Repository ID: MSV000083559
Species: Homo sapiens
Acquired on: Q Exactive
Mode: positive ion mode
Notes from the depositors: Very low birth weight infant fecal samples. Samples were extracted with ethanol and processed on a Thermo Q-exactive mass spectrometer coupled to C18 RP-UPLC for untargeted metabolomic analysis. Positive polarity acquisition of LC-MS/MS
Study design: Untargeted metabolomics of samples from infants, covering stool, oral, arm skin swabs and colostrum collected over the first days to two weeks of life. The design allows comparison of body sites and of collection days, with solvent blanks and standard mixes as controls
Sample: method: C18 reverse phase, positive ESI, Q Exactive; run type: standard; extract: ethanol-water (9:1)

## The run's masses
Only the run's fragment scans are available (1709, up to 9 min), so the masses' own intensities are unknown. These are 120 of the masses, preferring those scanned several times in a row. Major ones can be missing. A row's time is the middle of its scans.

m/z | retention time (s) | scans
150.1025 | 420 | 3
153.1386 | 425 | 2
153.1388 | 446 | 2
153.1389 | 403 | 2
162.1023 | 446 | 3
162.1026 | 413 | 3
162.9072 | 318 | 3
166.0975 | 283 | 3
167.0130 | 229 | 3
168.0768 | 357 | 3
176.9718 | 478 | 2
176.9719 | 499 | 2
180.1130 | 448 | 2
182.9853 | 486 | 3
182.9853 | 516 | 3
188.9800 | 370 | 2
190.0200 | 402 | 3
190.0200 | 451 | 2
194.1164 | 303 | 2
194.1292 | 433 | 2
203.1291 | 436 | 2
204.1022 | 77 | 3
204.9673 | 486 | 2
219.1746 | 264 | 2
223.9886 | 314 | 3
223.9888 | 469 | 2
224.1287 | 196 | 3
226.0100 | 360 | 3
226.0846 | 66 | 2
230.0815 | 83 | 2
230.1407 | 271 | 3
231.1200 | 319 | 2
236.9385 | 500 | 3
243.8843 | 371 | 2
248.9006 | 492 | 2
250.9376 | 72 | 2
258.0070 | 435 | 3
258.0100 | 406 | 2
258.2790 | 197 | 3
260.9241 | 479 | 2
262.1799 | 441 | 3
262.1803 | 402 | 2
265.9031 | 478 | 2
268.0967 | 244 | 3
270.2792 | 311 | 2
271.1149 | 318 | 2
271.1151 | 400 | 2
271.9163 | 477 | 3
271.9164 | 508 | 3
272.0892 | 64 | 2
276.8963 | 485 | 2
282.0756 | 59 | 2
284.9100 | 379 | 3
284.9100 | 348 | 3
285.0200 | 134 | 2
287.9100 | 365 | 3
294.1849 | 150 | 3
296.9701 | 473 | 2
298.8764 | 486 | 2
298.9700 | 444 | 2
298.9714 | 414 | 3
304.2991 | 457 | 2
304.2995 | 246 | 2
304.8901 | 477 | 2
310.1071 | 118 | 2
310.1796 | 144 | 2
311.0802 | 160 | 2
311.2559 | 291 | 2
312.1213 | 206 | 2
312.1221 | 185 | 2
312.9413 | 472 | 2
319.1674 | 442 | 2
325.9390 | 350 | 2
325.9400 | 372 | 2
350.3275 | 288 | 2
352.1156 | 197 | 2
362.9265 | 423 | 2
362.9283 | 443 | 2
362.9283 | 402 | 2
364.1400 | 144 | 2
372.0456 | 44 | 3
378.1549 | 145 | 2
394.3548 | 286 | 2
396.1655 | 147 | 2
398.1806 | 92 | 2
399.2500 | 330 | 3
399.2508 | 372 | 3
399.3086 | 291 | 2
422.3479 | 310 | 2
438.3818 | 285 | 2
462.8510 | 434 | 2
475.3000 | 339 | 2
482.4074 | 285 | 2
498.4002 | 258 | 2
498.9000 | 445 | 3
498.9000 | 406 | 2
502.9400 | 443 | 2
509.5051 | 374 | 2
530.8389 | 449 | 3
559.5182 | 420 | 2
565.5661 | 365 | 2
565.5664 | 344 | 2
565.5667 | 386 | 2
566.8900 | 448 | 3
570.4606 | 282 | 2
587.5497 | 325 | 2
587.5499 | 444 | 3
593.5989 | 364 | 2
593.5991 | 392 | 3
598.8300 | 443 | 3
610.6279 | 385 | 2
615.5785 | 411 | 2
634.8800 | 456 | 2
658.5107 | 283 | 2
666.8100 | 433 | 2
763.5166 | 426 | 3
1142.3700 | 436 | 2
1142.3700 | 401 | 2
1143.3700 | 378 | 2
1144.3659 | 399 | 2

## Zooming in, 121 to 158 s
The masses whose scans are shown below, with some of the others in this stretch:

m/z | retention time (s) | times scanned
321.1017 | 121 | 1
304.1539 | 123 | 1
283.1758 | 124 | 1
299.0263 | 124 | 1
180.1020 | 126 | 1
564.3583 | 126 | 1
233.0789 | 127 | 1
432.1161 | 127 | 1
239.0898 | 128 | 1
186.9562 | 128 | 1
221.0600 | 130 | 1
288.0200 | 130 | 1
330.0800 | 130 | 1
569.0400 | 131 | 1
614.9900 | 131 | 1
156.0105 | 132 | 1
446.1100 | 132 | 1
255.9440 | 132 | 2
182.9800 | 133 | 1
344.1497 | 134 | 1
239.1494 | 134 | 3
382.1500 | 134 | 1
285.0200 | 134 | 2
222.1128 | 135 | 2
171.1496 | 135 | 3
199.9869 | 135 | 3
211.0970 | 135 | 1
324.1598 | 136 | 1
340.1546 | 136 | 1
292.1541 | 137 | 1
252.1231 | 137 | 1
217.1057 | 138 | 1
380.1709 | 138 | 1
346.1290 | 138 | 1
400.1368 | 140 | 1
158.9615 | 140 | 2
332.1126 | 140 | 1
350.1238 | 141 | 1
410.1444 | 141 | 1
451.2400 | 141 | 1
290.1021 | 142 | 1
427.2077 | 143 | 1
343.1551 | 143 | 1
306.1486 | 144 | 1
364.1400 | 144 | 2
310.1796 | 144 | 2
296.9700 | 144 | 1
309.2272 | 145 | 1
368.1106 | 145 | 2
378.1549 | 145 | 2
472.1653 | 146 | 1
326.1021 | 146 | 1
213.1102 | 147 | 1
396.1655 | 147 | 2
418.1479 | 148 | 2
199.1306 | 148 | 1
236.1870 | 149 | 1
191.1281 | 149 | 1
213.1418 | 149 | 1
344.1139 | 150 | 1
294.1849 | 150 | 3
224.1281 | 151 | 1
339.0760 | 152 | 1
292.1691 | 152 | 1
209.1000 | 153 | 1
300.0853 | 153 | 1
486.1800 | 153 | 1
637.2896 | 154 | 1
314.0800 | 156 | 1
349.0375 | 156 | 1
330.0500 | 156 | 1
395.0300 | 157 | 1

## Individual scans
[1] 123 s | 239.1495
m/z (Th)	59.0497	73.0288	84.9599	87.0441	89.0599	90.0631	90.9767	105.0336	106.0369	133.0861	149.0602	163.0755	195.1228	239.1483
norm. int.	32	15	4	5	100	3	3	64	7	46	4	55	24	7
[M+H]+ of C10H22O6; a weak lead is pentaethylene glycol, OCCOCCOCCOCCOCCO or something close to it. Confidence 0.63. Class: Organooxygen compounds.
Chance of each structure for C10H22O6 [M+H]+:
- pentaethylene glycol, OCCOCCOCCOCCOCCO (0.27)
- other (0.73)
Fragment ions:
- 59.0497: C3H7O+
- 73.0288: C3H5O2+
- 87.0441: C4H7O2+
- 89.0599: C4H9O2+
- 105.0336: C7H5O+
- 133.0861: C6H13O3+
- 195.1228: C8H19O5+
- 239.1483: C10H23O6+ precursor

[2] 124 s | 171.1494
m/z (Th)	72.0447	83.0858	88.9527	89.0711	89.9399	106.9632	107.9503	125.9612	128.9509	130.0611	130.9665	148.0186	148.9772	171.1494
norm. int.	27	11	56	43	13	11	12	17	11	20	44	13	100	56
Ion formula C9H19N2O+; adduct and structure open. A better scan would help confirm this. Some main peaks are unassigned, so the spectrum may be mixed.

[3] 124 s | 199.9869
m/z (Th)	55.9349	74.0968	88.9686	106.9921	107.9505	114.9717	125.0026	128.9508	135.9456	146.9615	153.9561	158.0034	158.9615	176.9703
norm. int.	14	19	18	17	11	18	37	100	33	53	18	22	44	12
Likely inorganic or metal-containing ion. Confidence 0.80.

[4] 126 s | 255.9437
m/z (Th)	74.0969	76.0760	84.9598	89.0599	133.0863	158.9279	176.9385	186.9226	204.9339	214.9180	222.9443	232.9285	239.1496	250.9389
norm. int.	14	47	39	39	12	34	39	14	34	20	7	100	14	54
Likely inorganic or metal-containing ion. Confidence 0.80.

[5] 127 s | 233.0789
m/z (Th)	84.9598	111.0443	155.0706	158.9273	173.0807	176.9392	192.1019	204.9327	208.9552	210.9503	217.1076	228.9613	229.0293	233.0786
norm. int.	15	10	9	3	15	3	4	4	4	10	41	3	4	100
Likely inorganic or metal-containing ion. A better scan would help confirm this. Confidence 0.78.

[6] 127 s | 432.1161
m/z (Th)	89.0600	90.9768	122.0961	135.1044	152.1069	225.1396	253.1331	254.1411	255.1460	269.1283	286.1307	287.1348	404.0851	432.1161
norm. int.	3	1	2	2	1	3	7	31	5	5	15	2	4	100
Precursor loses C2H4 to 404.0851. Fragments with one fitting formula: 122.0961 C8H12N+, 89.0600 C4H9O2+.

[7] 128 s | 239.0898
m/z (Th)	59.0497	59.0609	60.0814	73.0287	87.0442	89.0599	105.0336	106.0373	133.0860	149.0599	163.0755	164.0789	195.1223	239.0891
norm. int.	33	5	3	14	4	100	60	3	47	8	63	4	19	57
Tentatively Lactone G (AA-DEG), O=C1CCCCC(=O)OCCOCCO1 (C10H16O5, [M+Na]+). Another ion of the same compound would help confirm this. Confidence 0.52.
Fragment ions:
- 59.0497: C3H7O+
- 73.0287: C3H5O2+
- 87.0442: C4H7O2+
- 89.0599: C4H9O2+
- 105.0336: C7H5O+
- 133.0860: C6H13O3+
- 149.0599: C9H9O2+
- 163.0755: C10H11O2+
- 239.0891: C10H16NaO5+ precursor

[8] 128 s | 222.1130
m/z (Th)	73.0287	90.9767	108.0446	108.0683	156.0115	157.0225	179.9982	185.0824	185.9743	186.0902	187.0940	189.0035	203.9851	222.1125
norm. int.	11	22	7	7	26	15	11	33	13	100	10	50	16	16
Ion formula probably C12H16NO3+.

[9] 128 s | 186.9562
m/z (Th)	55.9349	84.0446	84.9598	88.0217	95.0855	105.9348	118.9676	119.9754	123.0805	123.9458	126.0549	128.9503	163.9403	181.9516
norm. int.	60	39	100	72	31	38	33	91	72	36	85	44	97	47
Likely inorganic or metal-containing ion. Confidence 0.80.

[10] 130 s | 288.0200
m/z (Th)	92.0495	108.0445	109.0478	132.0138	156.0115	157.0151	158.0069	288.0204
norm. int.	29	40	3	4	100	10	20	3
Tentatively Cc1onc(NS(=O)(=O)c2ccc(N)cc2)c1Cl (C10H10ClN3O3S, [M+H]+). Confidence 0.67.
Chance of each structure for C10H10ClN3O3S [M+H]+:
- Cc1onc(NS(=O)(=O)c2ccc(N)cc2)c1Cl (0.67)
- other (0.33)
Fragment ions:
- 92.0495: C6H6N+
- 108.0445: C6H6NO+
- 156.0115: C6H6NO2S+
- 288.0204: C10H11ClN3O3S+ precursor

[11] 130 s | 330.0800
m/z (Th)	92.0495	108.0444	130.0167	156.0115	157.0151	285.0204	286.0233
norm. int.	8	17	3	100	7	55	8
Fragments with one fitting formula: 108.0444 C6H6NO+, 92.0495 C6H6N+.

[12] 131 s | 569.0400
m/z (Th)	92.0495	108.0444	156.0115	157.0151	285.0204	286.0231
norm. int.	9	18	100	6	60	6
Fragments with one fitting formula: 108.0444 C6H6NO+, 92.0495 C6H6N+.

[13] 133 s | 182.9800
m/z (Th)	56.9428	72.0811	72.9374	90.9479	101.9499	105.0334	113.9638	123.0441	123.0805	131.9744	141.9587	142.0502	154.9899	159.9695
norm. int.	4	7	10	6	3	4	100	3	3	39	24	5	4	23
Probably not a sample metabolite as such: iron adduct ion, FeC6H9NS+. Confidence 0.71.

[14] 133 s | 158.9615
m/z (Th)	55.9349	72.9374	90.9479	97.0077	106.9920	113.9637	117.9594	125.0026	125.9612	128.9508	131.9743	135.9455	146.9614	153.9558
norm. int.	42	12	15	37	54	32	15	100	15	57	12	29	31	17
Likely salt cluster ion. Confidence 0.80.

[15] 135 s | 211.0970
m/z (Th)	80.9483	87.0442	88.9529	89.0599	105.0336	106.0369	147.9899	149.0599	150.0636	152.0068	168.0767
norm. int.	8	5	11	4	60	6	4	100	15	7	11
Tentatively 2-(2-Hydroxyethoxy)ethyl benzoate, O=C(OCCOCCO)c1ccccc1 (C11H14O4, [M+H]+). Confidence 0.57. Class: Benzene and substituted derivatives.
Chance of each structure for C11H14O4 [M+H]+:
- 2-(2-Hydroxyethoxy)ethyl benzoate, O=C(OCCOCCO)c1ccccc1 (0.57)
- other (0.43)
Fragment ions:
- 87.0442: C4H7O2+
- 105.0336: C7H5O+
- 149.0599: C9H9O2+

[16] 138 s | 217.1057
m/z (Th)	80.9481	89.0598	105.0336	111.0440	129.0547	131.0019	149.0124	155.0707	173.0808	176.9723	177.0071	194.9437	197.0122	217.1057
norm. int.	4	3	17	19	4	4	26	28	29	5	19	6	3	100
Ion formula probably C9H14N4NaO+. A better scan would help confirm this.

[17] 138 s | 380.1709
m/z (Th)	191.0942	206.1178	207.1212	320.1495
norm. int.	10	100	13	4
Likely formula C19H25NO7 ([M+H]+, ion C19H26NO7+). Confidence 0.77.
Fragment ions:
- 191.0942: C11H13NO2+•
- 206.1178: C12H16NO2+

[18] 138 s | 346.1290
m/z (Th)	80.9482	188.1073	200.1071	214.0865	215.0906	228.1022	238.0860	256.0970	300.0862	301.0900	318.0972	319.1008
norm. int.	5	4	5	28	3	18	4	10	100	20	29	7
Ion formula C18H20NO6+; adduct and structure open. A better scan would help confirm this. Confidence 0.94.
Fragment ions:
- 200.1071: C13H14NO+
- 214.0865: C13H12NO2+
- 228.1022: C14H14NO2+
- 256.0970: C15H14NO3+
- 300.0862: C16H14NO5+
- 318.0972: C16H16NO6+

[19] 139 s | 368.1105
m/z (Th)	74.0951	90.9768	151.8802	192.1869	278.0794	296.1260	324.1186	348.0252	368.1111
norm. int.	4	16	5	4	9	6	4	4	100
Ion formula C18H19NNaO6+; adduct and structure open. Another ion of the same compound would help confirm this.

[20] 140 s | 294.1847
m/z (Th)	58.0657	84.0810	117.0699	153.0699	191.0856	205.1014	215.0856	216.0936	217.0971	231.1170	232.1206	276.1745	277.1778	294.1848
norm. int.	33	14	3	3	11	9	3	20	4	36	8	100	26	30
[M+H]+ of C20H23NO, probably E-10-Hydroxyamitriptyline, CN(C)CCC=C1c2ccccc2CC(O)c2ccccc21. Confidence 0.73. Class: Dibenzocycloheptenes.
Chance of each structure for C20H23NO [M+H]+:
- E-10-Hydroxyamitriptyline, CN(C)CCC=C1c2ccccc2CC(O)c2ccccc21 (0.73)
- CN(C)CCCC1(O)c2ccccc2C=Cc2ccccc21 (0.05)
- other (0.22)
Fragment ions:
- 58.0657: C3H8N+ dimethyliminium
- 84.0810: C5H10N+
- 191.0856: C15H11+
- 205.1014: C16H13+
- 216.0936: C17H12+•
- 231.1170: C18H15+
- 276.1745: C20H22N+
- 294.1848: C20H24NO+ precursor

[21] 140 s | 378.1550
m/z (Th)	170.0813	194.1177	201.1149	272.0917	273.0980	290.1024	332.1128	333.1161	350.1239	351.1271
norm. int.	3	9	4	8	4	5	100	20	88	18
Ion formula probably C19H24NO7+. Confidence 0.75.
Fragment ions:
- 194.1177: C11H16NO2+
- 272.0917: C15H14NO4+
- 290.1024: C15H16NO5+
- 332.1128: C17H18NO6+
- 350.1239: C17H20NO7+

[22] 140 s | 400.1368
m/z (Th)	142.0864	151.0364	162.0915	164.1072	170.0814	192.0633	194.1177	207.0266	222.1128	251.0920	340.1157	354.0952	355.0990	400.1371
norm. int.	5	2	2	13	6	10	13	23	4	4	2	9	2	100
Ion formula probably C19H23NNaO7+. Another ion of the same compound would help confirm this. Confidence 0.74.
Fragment ions:
- 142.0864: C7H12NO2+
- 151.0364: C6H8NaO3+
- 162.0915: C10H12NO+
- 164.1072: C10H14NO+
- 170.0814: C8H12NO3+
- 192.0633: C8H11NNaO3+
- 194.1177: C11H16NO2+
- 207.0266: C8H8NaO5+
- 222.1128: C12H16NO3+
- 251.0920: C13H15O5+
- 340.1157: C17H19NNaO5+
- 354.0952: C17H17NNaO6+
- 400.1371: C19H23NNaO7+ precursor

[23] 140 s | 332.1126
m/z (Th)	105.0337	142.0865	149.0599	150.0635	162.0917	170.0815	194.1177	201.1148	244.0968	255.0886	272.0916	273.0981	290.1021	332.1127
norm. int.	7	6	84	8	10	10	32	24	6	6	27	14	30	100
Ion formula probably C17H18NO6+. A better scan would help confirm this. Confidence 0.76.
Fragment ions:
- 105.0337: C7H5O+
- 142.0865: C7H12NO2+
- 149.0599: C9H9O2+
- 162.0917: C10H12NO+
- 170.0815: C8H12NO3+
- 201.1148: C13H15NO+•
- 244.0968: C14H14NO3+
- 272.0916: C15H14NO4+
- 290.1021: C15H16NO5+
- 332.1127: C17H18NO6+ precursor

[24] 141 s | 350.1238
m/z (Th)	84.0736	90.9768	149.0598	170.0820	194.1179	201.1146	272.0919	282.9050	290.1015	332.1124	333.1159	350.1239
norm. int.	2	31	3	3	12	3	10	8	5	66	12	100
Ion formula probably C17H20NO7+. Another ion of the same compound would help confirm this. Confidence 0.54.
Fragment ions:
- 149.0598: C9H9O2+
- 170.0820: C8H12NO3+
- 194.1179: C11H16NO2+
- 272.0919: C15H14NO4+
- 290.1015: C15H16NO5+
- 332.1124: C17H18NO6+
- 350.1239: C17H20NO7+ precursor

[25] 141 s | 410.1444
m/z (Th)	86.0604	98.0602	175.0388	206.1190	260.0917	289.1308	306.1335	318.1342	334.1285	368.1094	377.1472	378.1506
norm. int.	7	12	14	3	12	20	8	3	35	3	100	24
Formula candidates: C19H24NO9+ 0.77. Assuming C19H24NO9+: peaks explained: 334.1285 C17H20NO6+, 306.1335 C16H20NO5+, 260.0917 C14H14NO4+, 175.0388 C10H7O3+.

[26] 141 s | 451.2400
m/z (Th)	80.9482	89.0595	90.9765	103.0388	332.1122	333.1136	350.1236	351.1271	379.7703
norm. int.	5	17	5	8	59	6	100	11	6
Fragments with one fitting formula: 103.0388 C4H7O3+, 89.0595 C4H9O2+. Possible markers: 89.0595 (polyethylene glycol unit).

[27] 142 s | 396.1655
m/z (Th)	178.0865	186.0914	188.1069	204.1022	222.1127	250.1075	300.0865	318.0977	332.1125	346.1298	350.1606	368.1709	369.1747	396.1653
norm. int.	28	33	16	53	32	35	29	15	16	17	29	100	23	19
Likely formula C19H25NO8 ([M+H]+, ion C19H26NO8+). Confidence 0.89.
Fragment ions:
- 178.0865: C10H12NO2+
- 186.0914: C12H12NO+
- 188.1069: C12H14NO+
- 204.1022: C12H14NO2+
- 222.1127: C12H16NO3+
- 250.1075: C13H16NO4+
- 300.0865: C16H14NO5+
- 318.0977: C16H16NO6+
- 332.1125: C17H18NO6+
- 346.1298: C18H20NO6+
- 350.1606: C18H24NO6+
- 368.1709: C18H26NO7+
- 396.1653: C19H26NO8+ precursor

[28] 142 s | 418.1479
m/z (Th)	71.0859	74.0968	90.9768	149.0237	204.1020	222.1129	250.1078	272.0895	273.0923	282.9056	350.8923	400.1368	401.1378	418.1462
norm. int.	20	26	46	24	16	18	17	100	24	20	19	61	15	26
Elutes with scan 27, and together they fit one molecule, C19H25NO8, as [M+H]+ there and [M+Na]+ here. The ion is then C19H25NNaO8+.
Fragment ions:
- 71.0859: C5H11+
- 74.0968: C4H12N+
- 149.0237: C8H5O3+
- 204.1020: C12H14NO2+
- 222.1129: C12H16NO3+
- 250.1078: C13H16NO4+
- 272.0895: C13H15NNaO4+
- 400.1368: C19H23NNaO7+
- 418.1462: C19H25NNaO8+ precursor

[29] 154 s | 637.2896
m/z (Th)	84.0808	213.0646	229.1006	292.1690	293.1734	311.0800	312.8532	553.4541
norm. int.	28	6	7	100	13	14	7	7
C36H40F3N2O5+ fits the precursor's mass; [M+H]+ of C36H39F3N2O5. Structure not assigned.
Fragment ions:
- 84.0808: C5H10N+
- 213.0646: C10H8F3N2+
- 292.1690: C20H22NO+

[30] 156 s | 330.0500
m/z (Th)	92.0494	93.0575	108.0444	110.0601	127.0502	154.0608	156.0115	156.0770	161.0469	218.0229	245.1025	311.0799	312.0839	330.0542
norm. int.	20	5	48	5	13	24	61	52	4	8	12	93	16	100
Fragments with one fitting formula: 154.0608 C6H8N3O2+, 127.0502 C5H7N2O2+, 110.0601 C6H8NO+, 92.0494 C6H6N+.

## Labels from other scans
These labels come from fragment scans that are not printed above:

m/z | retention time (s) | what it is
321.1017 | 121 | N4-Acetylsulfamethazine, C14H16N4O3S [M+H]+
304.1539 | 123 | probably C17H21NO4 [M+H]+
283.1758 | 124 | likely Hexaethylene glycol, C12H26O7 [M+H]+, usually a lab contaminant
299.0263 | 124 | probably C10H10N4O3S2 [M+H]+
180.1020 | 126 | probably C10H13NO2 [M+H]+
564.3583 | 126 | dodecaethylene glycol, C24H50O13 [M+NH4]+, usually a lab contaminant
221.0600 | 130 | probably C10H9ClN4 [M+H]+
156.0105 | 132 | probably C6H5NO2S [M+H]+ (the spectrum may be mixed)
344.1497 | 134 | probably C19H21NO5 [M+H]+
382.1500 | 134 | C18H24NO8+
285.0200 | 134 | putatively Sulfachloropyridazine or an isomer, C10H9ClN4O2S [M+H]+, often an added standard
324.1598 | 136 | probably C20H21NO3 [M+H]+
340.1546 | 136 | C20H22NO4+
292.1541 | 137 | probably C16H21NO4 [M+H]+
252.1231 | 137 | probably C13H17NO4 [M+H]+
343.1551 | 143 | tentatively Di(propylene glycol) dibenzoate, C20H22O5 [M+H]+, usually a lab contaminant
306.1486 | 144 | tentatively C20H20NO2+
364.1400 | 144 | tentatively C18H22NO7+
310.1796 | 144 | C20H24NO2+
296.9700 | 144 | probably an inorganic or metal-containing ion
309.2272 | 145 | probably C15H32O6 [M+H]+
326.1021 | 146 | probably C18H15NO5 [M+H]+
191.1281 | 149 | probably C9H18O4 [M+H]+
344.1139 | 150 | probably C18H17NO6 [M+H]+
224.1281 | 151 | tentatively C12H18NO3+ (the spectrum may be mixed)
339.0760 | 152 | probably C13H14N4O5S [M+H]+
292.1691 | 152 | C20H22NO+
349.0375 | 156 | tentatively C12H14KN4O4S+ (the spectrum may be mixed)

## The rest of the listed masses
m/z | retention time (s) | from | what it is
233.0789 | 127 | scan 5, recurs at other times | probably an inorganic or metal-containing ion (perhaps background, or a peak's tail)
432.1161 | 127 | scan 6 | unlabelled
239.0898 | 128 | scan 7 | tentatively Lactone G (AA-DEG), C10H16O5 [M+Na]+, usually a lab contaminant
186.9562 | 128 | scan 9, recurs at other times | probably an inorganic or metal-containing ion (perhaps background, or a peak's tail)
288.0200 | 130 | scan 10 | tentatively Cc1onc(NS(=O)(=O)c2ccc(N)cc2)c1Cl, C10H10ClN3O3S [M+H]+, often an added standard
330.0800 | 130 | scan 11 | unlabelled
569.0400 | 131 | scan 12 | unlabelled
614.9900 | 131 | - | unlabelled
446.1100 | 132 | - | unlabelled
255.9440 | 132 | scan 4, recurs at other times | probably an inorganic or metal-containing ion (perhaps background, or a peak's tail)
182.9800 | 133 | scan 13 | probably an iron adduct ion
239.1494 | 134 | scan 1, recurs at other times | tentatively pentaethylene glycol or an isomer, C10H22O6 [M+H]+, usually a lab contaminant (perhaps background, or a peak's tail)
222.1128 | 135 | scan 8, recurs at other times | tentatively C12H16NO3+ (perhaps background, or a peak's tail)
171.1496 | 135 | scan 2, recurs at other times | probably C9H19N2O+ (the spectrum may be mixed) (perhaps background, or a peak's tail)
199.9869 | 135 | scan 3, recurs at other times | probably an inorganic or metal-containing ion (perhaps background, or a peak's tail)
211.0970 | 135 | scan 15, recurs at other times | tentatively 2-(2-Hydroxyethoxy)ethyl benzoate, C11H14O4 [M+H]+, usually a lab contaminant (perhaps background, or a peak's tail)
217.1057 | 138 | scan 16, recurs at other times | tentatively C9H14N4NaO+ (perhaps background, or a peak's tail)
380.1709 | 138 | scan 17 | probably C19H25NO7 [M+H]+
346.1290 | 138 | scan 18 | probably C18H20NO6+
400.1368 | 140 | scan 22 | tentatively C19H23NNaO7+
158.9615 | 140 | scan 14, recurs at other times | probably a salt cluster ion (perhaps background, or a peak's tail)
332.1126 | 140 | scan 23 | tentatively C17H18NO6+
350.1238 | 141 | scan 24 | tentatively C17H20NO7+
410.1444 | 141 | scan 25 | unlabelled
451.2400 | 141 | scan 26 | unlabelled
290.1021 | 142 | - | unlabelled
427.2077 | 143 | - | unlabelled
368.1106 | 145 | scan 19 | probably C18H19NNaO6+
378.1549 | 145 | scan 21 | tentatively C19H24NO7+
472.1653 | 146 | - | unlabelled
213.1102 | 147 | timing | probably [M+Na]+ of the molecule that gives 191.1281 (C9H18O4)
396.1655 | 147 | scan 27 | probably C19H25NO8 [M+H]+
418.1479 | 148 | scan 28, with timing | probably [M+Na]+ of the molecule that gives 396.1655 (C19H25NO8)
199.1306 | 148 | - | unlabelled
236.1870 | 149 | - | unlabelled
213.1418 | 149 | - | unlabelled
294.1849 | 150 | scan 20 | likely E-10-Hydroxyamitriptyline, C20H23NO [M+H]+
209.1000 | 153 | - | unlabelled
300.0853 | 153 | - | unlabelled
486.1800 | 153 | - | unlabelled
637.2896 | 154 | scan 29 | probably C36H39F3N2O5 [M+H]+
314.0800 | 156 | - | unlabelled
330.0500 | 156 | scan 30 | unlabelled
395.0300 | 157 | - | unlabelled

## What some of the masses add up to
- At 147 s, 2 masses probably come from one molecule, C19H25NO8: 396.1655 [M+H]+ and 418.1479 [M+Na]+.
- At 149 s, 2 masses probably come from one molecule, C9H18O4: 191.1281 [M+H]+ and 213.1102 [M+Na]+.